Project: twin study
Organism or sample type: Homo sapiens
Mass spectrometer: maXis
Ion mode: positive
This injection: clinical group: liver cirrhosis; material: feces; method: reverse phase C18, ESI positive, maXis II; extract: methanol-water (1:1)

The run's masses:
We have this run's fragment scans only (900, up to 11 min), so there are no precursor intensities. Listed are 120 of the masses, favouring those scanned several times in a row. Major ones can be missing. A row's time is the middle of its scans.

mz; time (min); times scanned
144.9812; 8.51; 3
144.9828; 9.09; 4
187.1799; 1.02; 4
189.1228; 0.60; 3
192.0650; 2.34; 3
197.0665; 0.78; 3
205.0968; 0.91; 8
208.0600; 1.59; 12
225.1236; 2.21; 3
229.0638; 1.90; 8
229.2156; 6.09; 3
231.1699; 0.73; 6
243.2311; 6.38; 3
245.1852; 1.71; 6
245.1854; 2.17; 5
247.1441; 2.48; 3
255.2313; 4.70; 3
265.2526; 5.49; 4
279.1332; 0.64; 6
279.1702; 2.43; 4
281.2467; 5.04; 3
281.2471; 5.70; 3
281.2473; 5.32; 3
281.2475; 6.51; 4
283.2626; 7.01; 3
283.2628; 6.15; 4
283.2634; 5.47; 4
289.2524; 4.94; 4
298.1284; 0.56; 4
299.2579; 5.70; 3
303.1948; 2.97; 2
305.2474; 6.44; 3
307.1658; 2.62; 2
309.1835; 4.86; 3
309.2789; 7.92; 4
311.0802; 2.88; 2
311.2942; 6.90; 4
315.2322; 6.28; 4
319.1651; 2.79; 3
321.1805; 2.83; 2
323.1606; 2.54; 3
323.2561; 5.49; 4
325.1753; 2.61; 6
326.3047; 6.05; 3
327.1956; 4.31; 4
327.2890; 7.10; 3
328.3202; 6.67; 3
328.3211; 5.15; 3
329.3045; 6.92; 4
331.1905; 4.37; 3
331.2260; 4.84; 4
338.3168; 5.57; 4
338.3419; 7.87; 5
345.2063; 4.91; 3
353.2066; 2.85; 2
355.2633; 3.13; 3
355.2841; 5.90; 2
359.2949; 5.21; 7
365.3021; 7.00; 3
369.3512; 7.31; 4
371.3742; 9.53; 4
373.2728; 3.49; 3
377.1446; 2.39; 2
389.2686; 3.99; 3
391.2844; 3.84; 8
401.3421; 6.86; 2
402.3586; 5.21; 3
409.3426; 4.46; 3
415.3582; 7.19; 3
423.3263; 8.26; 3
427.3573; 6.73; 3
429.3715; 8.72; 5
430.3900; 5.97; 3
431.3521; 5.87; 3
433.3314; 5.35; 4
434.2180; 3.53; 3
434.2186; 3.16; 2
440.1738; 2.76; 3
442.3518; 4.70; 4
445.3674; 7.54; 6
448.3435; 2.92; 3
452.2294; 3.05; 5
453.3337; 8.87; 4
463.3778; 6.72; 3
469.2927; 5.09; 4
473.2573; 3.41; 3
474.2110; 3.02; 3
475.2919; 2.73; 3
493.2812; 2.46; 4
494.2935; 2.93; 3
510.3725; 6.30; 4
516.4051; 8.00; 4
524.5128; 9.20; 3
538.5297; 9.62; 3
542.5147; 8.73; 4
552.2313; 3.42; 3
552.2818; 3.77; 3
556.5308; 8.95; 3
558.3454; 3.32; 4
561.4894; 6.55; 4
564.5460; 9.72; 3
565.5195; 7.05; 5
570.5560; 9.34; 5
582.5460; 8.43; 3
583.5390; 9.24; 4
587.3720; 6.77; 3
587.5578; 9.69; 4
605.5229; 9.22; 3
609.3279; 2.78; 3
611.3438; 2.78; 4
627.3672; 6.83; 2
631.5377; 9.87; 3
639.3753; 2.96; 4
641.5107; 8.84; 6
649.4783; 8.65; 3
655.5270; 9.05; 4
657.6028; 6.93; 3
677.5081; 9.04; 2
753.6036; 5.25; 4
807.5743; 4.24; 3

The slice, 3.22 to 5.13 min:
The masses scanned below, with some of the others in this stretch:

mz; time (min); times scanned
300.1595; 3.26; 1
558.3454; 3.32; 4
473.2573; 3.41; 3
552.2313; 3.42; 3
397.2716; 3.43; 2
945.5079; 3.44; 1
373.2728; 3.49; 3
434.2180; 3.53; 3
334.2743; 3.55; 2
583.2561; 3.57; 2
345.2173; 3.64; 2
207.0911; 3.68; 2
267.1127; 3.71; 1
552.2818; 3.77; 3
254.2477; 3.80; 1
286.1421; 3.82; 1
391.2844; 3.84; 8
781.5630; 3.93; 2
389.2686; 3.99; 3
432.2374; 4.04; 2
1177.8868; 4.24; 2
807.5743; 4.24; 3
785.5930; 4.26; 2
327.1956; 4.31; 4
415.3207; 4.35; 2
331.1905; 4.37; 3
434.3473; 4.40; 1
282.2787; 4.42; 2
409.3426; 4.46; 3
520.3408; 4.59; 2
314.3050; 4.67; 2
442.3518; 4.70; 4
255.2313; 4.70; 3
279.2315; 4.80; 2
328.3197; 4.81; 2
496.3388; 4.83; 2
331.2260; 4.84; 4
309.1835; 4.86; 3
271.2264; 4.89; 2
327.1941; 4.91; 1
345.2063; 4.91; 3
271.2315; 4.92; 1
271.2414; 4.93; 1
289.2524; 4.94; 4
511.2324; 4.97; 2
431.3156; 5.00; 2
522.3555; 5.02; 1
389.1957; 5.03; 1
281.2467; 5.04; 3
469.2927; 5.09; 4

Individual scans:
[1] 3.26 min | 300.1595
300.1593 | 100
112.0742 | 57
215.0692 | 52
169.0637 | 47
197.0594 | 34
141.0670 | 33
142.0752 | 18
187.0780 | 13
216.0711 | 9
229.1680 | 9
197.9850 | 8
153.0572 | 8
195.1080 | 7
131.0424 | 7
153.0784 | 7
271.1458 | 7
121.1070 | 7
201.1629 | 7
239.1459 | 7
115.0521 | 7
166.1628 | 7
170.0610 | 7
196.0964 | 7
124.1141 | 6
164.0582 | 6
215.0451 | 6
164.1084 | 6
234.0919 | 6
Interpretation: Ion formula C18H22NO3+; adduct and structure open.
Possible structures (probability): C[N+]1(C)CCC23c4c5ccc(O)c4OC2C(O)C=CC3C1C5 as [M]+ 0.14 | O=C(C=CC=CC=Cc1ccc(O)c(O)c1)N1CCCCC1 as [M+H]+ 0.04 | something else 0.82
Peak assignments: m/z 112.0742 C6H10NO+ | m/z 153.0572 C11H7N+• | m/z 153.0784 C8H11NO2+• | m/z 169.0637 C12H9O+ | m/z 196.0964 C10H14NO3+ | m/z 197.0594 C13H9O2+ | m/z 201.1629 C15H21+ | m/z 215.0692 C13H11O3+ | m/z 234.0919 C16H12NO+ | m/z 300.1593 C18H22NO3+ precursor

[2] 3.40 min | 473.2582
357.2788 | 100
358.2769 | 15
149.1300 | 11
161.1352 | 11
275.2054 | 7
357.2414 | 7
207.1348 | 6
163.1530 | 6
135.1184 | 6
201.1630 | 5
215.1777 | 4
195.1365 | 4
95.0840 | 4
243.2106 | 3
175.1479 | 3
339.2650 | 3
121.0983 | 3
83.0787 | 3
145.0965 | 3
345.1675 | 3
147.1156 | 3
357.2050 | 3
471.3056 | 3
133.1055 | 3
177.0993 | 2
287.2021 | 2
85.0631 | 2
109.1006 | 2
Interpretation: [M+H]+ of C24H40O7S: Ursodeoxycholic acid 3-sulfate, CC(CCC(=O)O)C1CCC2C3C(O)CC4CC(OS(=O)(=O)O)CCC4(C)C3CCC12C, or an isomer much like it.
Possible structures for C24H40O7S [M+H]+ (probability): Ursodeoxycholic acid 3-sulfate, CC(CCC(=O)O)C1CCC2C3C(O)CC4CC(OS(=O)(=O)O)CCC4(C)C3CCC12C 0.18 | Chenodeoxycholic acid sulfate, CC(CCC(=O)O)C1CCC2C3C(OS(=O)(=O)O)CC4CC(O)CCC4(C)C3CCC12C 0.08 | deoxycholic acid 12-sulfate, CC(CCC(=O)O)C1CCC2C3CCC4CC(O)CCC4(C)C3CC(OS(=O)(=O)O)C12C 0.04 | something else 0.70
Peak assignments: m/z 161.1352 C9H21S+ | m/z 201.1630 C15H21+ | m/z 215.1777 C16H23+ | m/z 357.2414 C23H33O3+ | m/z 357.2788 C21H41O2S+

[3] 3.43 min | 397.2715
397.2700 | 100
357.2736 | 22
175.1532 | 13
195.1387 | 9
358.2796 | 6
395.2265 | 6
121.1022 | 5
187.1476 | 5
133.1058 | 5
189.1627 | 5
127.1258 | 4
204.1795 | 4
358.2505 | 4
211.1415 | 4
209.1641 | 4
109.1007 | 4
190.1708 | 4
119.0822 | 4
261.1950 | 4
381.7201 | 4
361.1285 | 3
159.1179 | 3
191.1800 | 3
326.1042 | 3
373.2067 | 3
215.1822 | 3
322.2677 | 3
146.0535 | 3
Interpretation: Best ion formula, uncertain: C24H38NaO3+. This scan alone may not settle the call.

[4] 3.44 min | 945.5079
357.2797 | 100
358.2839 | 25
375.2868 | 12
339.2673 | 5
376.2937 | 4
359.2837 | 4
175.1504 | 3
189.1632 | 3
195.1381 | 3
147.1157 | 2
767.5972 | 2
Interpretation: Comes out with scan 2, and the two masses fit one molecule, C24H40O7S, as [M+H]+ there and [2M+H]+ here. The ion is then C48H81O14S2+.
Possible structures for C24H40O7S [2M+H]+ (probability): Ursodeoxycholic acid 3-sulfate, CC(CCC(=O)O)C1CCC2C3C(O)CC4CC(OS(=O)(=O)O)CCC4(C)C3CCC12C 0.13 | CC(CCC(=O)O)C1CCC2C3CCC4CC(OS(=O)(=O)O)CCC4(C)C3CC(O)C12C 0.12 | deoxycholic acid 12-sulfate, CC(CCC(=O)O)C1CCC2C3CCC4CC(O)CCC4(C)C3CC(OS(=O)(=O)O)C12C 0.06 | Chenodeoxycholic acid sulfate, CC(CCC(=O)O)C1CCC2C3C(OS(=O)(=O)O)CC4CC(O)CCC4(C)C3CCC12C 0.04 | something else 0.65
Peak assignments: m/z 339.2673 C24H35O+ | m/z 375.2868 C24H39O3+

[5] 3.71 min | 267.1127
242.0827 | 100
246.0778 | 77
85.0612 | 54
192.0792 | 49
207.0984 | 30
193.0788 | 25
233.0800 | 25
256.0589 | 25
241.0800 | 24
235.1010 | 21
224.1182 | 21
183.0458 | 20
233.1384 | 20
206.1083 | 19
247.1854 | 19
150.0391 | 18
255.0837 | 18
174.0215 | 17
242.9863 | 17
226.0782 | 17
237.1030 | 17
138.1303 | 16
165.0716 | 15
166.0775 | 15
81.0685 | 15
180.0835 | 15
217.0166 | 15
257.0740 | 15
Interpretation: Best ion formula, uncertain: C16H15N2O2+. Some main peaks are unassigned, so the spectrum may be mixed.

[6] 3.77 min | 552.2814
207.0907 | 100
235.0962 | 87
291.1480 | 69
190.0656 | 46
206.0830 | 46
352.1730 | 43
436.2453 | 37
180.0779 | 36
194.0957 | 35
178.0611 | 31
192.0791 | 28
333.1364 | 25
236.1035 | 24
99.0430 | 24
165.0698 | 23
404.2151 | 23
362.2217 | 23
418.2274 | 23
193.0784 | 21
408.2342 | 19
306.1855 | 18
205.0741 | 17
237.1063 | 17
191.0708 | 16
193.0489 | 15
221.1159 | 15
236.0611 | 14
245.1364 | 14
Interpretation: Best ion formula, uncertain: C29H38N5O6+. Likely class: Carboxylic acids and derivatives.
Possible structures for C29H37N5O6 [M+H]+ (probability): CCCCC(=O)N(Cc1ccc(-c2ccccc2-c2nn[nH]n2)cc1)C(C(=O)OCOC(=O)OC(C)C)C(C)C 0.19 | CCCCC(=O)N(Cc1ccc(-c2ccccc2-n2ncnn2)cc1)C(C(=O)OCOC(=O)OC(C)C)C(C)C 0.09 | something else 0.72
Peak assignments: m/z 99.0430 C5H7O2+ | m/z 165.0698 C13H9+ | m/z 178.0611 C8H8N3O2+ | m/z 180.0779 C10H12O3+• | m/z 190.0656 C14H8N+ | m/z 192.0791 C14H10N+ | m/z 194.0957 C14H12N+ | m/z 205.0741 C14H9N2+ | m/z 206.0830 C14H10N2+• | m/z 207.0907 C14H11N2+ | m/z 221.1159 C13H17O3+ | m/z 236.0611 C5H10N5O6+ | m/z 237.1063 C8H17N2O6+ | m/z 245.1364 C12H21O5+ | m/z 291.1480 C19H19N2O+ | m/z 306.1855 C21H24NO+ | m/z 333.1364 C21H19NO3+• | m/z 352.1730 C18H26NO6+ | m/z 362.2217 C23H28N3O+ | m/z 404.2151 C21H30N3O5+ | m/z 408.2342 C22H34NO6+

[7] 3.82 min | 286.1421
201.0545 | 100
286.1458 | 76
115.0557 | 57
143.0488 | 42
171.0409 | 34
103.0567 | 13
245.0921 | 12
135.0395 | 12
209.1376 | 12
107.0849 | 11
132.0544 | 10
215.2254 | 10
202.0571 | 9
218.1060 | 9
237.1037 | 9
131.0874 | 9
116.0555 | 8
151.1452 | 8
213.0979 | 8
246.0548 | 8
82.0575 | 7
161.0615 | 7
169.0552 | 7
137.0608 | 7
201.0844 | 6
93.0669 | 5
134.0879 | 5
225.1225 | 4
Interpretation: Fragments with one fitting formula: 107.0849 C8H11+. No confident formula. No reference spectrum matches.

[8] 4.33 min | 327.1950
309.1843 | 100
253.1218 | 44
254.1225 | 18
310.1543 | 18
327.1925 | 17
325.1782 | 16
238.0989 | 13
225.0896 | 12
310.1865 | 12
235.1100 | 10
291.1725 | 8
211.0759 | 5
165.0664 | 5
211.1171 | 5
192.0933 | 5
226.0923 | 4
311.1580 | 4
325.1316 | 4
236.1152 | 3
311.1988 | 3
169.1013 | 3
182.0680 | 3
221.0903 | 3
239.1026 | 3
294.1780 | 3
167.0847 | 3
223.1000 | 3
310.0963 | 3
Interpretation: Ion formula C21H27O3+; adduct and structure open.
Peak assignments: m/z 225.0896 C15H13O2+ | m/z 238.0989 C16H14O2+• | m/z 253.1218 C17H17O2+ | m/z 291.1725 C21H23O+ | m/z 309.1843 C21H25O2+ | m/z 327.1925 C21H27O3+ precursor

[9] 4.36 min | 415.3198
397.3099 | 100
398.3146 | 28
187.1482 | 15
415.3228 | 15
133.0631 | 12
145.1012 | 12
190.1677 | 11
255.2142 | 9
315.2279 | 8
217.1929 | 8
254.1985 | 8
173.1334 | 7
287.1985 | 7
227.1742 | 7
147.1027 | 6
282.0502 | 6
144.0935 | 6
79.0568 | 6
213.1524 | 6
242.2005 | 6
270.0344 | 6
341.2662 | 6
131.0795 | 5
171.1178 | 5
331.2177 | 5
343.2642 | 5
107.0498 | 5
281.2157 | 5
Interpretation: Ion formula C27H43O3+; adduct and structure open.
Peak assignments: m/z 145.1012 C11H13+ | m/z 187.1482 C14H19+ | m/z 217.1929 C16H25+ | m/z 287.1985 C19H27O2+ | m/z 397.3099 C27H41O2+ | m/z 415.3228 C27H43O3+ precursor

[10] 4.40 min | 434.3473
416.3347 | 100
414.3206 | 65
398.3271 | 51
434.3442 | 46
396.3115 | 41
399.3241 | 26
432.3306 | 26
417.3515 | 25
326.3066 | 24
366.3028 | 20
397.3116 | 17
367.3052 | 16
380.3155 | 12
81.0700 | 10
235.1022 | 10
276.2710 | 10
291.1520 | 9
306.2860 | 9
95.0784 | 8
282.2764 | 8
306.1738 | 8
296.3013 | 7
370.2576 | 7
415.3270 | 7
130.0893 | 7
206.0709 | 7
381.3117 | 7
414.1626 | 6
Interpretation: Best ion formula, uncertain: C23H48NO6+.

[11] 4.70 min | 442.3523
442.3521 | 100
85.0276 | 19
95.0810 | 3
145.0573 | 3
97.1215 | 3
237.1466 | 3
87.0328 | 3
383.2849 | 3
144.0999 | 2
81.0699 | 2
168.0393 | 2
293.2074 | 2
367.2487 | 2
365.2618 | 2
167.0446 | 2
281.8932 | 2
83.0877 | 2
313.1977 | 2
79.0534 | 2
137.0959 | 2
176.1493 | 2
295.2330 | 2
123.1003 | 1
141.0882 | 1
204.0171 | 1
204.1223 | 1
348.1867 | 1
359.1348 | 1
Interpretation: acylcarnitine; CAR 18:1;O; C25H47NO5; [M+H]+. The places of the oxygens and of any double bond are not determined.
Peak assignments: m/z 79.0534 C6H7+ | m/z 81.0699 C6H9+ | m/z 85.0276 C4H5O2+ | m/z 137.0959 C9H13O+ | m/z 204.1223 C9H18NO4+ | m/z 237.1466 C14H21O3+ | m/z 313.1977 C17H29O5+ | m/z 442.3521 C25H48NO5+ precursor

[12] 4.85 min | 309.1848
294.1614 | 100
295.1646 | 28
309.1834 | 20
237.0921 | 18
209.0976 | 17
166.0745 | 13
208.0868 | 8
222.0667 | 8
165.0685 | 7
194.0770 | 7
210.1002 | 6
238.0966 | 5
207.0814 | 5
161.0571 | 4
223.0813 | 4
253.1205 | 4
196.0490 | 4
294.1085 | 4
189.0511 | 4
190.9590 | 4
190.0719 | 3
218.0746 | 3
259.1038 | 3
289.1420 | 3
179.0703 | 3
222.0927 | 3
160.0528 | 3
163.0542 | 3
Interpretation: Best ion formula, uncertain: C21H25O2+.
Peak assignments: m/z 165.0685 C13H9+ | m/z 253.1205 C17H17O2+ | m/z 294.1614 C20H22O2+• | m/z 309.1834 C21H25O2+ precursor

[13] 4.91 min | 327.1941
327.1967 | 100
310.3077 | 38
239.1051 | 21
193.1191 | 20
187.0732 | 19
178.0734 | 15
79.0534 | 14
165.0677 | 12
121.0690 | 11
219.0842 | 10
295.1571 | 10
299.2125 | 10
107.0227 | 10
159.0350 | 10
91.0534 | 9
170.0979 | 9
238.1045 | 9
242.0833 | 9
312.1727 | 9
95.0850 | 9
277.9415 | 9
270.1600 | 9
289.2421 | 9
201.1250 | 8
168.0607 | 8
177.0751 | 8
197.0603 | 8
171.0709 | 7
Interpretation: Fragments with one fitting formula: 95.0850 C7H11+, 91.0534 C7H7+, 79.0534 C6H7+. No confident formula. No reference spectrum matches.

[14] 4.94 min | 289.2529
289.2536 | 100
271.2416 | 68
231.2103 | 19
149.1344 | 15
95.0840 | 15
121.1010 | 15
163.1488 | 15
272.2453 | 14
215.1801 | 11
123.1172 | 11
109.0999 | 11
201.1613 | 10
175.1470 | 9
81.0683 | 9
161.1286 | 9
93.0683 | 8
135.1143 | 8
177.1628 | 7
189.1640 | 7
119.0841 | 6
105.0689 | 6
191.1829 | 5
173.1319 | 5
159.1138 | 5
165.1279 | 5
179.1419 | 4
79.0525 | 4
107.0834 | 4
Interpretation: Ion formula C20H33O+; adduct and structure open.
Peak assignments: m/z 105.0689 C8H9+ | m/z 109.0999 C8H13+ | m/z 119.0841 C9H11+ | m/z 121.1010 C9H13+ | m/z 123.1172 C9H15+ | m/z 173.1319 C13H17+ | m/z 175.1470 C13H19+ | m/z 177.1628 C13H21+ | m/z 179.1419 C12H19O+ | m/z 189.1640 C14H21+ | m/z 231.2103 C17H27+ | m/z 271.2416 C20H31+ | m/z 289.2536 C20H33O+ precursor

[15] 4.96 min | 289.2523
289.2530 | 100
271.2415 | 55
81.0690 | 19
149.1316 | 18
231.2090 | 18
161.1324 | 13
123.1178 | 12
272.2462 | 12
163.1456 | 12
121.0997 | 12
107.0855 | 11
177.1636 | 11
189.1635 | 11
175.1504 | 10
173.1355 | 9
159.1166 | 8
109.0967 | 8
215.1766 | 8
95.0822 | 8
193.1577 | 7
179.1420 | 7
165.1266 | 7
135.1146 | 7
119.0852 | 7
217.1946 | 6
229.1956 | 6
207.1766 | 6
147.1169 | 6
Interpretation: Ion formula C20H33O+; adduct and structure open.
Peak assignments: m/z 81.0690 C6H9+ | m/z 107.0855 C8H11+ | m/z 119.0852 C9H11+ | m/z 121.0997 C9H13+ | m/z 147.1169 C11H15+ | m/z 149.1316 C11H17+ | m/z 159.1166 C12H15+ | m/z 161.1324 C12H17+ | m/z 165.1266 C11H17O+ | m/z 177.1636 C13H21+ | m/z 179.1420 C12H19O+ | m/z 189.1635 C14H21+ | m/z 193.1577 C13H21O+ | m/z 217.1946 C16H25+ | m/z 229.1956 C17H25+ | m/z 231.2090 C17H27+ | m/z 271.2415 C20H31+ | m/z 289.2530 C20H33O+ precursor

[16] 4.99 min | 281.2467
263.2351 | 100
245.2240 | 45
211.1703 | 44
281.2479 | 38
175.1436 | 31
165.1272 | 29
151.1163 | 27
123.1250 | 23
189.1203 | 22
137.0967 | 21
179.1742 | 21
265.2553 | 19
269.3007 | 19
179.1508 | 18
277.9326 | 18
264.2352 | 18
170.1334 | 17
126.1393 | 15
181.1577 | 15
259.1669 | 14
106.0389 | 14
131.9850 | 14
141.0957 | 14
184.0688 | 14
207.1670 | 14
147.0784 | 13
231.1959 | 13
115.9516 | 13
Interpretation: Ion formula C18H33O2+; adduct and structure open. Some main peaks are unassigned, so the spectrum may be mixed.

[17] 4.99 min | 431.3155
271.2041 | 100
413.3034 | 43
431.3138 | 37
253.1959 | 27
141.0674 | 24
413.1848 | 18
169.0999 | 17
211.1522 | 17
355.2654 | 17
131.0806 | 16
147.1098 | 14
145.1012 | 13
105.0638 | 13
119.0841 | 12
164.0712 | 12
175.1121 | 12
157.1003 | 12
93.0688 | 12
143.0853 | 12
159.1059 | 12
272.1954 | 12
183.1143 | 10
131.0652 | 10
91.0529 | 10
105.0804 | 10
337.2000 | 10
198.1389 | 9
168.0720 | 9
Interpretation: Ion formula C27H43O4+; adduct and structure open.
Peak assignments: m/z 91.0529 C7H7+ | m/z 93.0688 C7H9+ | m/z 119.0841 C9H11+ | m/z 143.0853 C11H11+ | m/z 145.1012 C11H13+ | m/z 157.1003 C12H13+ | m/z 169.0999 C13H13+ | m/z 175.1121 C12H15O+ | m/z 271.2041 C19H27O+ | m/z 413.3034 C27H41O3+ | m/z 431.3138 C27H43O4+ precursor

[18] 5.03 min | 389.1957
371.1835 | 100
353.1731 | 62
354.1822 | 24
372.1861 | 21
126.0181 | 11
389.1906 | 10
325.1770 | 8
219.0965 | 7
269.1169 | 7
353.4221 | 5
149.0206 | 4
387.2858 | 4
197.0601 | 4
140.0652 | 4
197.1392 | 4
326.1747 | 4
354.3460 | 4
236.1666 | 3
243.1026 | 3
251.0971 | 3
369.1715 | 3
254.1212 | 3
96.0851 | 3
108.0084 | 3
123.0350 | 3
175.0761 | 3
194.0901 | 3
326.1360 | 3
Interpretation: Likely formula C22H28O6 ([M+H]+, ion C22H29O6+).
Possible structures for C22H28O6 [M+H]+ (probability): C=C(C)C1CCC(C)=CC1c1c(O)cc(CCCCC(=O)O)c(C(=O)O)c1O 0.07 | CCCCCc1cc2c(c(O)c1C(=O)O)C1C=C(C(=O)O)CCC1C(C)(C)O2 (in silico) 0.04 | C=C(C)C1CCC(C(=O)O)=CC1c1c(O)cc(CCCCC)c(C(=O)O)c1O (in silico) 0.03 | something else 0.86
Peak assignments: m/z 269.1169 C17H17O3+ | m/z 325.1770 C21H25O3+ | m/z 353.1731 C22H25O4+ | m/z 354.1822 C22H26O4+• | m/z 371.1835 C22H27O5+ | m/z 389.1906 C22H29O6+ precursor

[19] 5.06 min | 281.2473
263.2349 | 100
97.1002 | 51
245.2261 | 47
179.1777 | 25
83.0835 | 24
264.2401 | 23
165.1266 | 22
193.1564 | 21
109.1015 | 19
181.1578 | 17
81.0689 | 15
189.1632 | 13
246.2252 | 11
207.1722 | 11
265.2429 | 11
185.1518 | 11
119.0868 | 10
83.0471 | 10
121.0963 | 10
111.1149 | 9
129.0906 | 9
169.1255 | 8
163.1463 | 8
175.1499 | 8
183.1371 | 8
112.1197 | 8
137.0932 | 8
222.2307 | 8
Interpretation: Ion formula C18H33O2+; adduct and structure open.
Peak assignments: m/z 81.0689 C6H9+ | m/z 97.1002 C7H13+ | m/z 109.1015 C8H13+ | m/z 129.0906 C7H13O2+ | m/z 165.1266 C11H17O+ | m/z 179.1777 C13H23+ | m/z 181.1578 C12H21O+ | m/z 183.1371 C11H19O2+ | m/z 185.1518 C11H21O2+ | m/z 207.1722 C14H23O+ | m/z 245.2261 C18H29+ | m/z 263.2349 C18H31O+

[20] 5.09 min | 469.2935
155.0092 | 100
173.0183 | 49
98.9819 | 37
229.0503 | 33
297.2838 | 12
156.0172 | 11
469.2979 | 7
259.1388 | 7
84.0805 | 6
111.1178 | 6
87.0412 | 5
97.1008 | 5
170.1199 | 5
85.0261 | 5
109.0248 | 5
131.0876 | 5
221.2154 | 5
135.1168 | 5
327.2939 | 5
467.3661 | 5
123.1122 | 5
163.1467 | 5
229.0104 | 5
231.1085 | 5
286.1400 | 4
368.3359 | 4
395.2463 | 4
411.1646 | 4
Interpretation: Best ion formula, uncertain: C22H46O8P+. This scan alone may not settle the call.

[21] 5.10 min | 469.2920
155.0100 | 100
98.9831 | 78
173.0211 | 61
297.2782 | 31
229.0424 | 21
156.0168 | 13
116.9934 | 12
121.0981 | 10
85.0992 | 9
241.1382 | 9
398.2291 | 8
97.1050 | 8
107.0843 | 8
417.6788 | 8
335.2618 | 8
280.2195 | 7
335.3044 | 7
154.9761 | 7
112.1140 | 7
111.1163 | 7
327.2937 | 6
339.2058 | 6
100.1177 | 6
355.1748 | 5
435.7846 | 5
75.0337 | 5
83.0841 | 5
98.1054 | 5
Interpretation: A weak lead: LPG O-16:1, C22H45O8P, [M+H]+.
Peak assignments: m/z 98.9831 H4O4P+ | m/z 107.0843 C8H11+ | m/z 111.1163 C8H15+ | m/z 155.0100 C3H8O5P+ | m/z 173.0211 C3H10O6P+ | m/z 297.2782 C19H37O2+ | m/z 339.2058 C19H32O3P+

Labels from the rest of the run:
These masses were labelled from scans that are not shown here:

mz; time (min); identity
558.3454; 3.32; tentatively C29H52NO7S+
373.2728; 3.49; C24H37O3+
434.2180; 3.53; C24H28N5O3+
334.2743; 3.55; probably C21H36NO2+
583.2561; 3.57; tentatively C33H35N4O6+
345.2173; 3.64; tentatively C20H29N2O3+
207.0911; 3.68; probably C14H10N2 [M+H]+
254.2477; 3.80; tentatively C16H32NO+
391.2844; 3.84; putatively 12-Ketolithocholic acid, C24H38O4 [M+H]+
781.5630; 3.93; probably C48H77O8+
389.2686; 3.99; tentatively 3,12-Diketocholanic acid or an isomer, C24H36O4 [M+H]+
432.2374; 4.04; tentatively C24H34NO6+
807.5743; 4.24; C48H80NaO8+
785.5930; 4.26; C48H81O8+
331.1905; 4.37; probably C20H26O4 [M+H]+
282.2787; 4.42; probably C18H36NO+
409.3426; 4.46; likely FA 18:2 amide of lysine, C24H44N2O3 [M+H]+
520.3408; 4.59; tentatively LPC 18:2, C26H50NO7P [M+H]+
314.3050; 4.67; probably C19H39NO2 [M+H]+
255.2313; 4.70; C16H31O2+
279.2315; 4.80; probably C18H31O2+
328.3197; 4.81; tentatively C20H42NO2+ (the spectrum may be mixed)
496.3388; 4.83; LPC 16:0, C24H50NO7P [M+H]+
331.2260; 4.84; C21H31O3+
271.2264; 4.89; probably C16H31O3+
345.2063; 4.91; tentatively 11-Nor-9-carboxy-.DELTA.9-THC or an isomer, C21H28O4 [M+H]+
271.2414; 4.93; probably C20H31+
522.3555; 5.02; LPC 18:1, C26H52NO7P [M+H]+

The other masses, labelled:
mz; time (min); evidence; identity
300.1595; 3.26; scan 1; C18H22NO3+
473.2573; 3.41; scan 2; Ursodeoxycholic acid 3-sulfate or an isomer, C24H40O7S [M+H]+
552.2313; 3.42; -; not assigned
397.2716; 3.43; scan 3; tentatively C24H38NaO3+
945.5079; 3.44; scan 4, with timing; probably [2M+H]+ of the molecule that gives 473.2573 (Ursodeoxycholic acid 3-sulfate or an isomer)
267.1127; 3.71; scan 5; tentatively C16H15N2O2+ (the spectrum may be mixed)
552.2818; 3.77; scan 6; tentatively C29H38N5O6+
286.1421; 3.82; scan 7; not assigned
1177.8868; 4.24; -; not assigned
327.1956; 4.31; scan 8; C21H27O3+
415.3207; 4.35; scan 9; C27H43O3+
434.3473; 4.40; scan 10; tentatively C23H48NO6+
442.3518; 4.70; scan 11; CAR 18:1;O, C25H47NO5 [M+H]+
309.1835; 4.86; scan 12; tentatively C21H25O2+
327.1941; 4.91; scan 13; not assigned
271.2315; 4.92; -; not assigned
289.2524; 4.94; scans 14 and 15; C20H33O+
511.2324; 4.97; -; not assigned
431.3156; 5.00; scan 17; C27H43O4+
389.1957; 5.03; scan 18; probably C22H28O6 [M+H]+
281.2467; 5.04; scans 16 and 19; probably C18H33O2+ (the spectrum may be mixed)
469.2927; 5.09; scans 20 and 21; tentatively LPG O-16:1, C22H45O8P [M+H]+

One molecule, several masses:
- At 3.41 min, 2 masses probably come from one molecule, Ursodeoxycholic acid 3-sulfate or an isomer (C24H40O7S): 473.2573 [M+H]+ and 945.5079 [2M+H]+.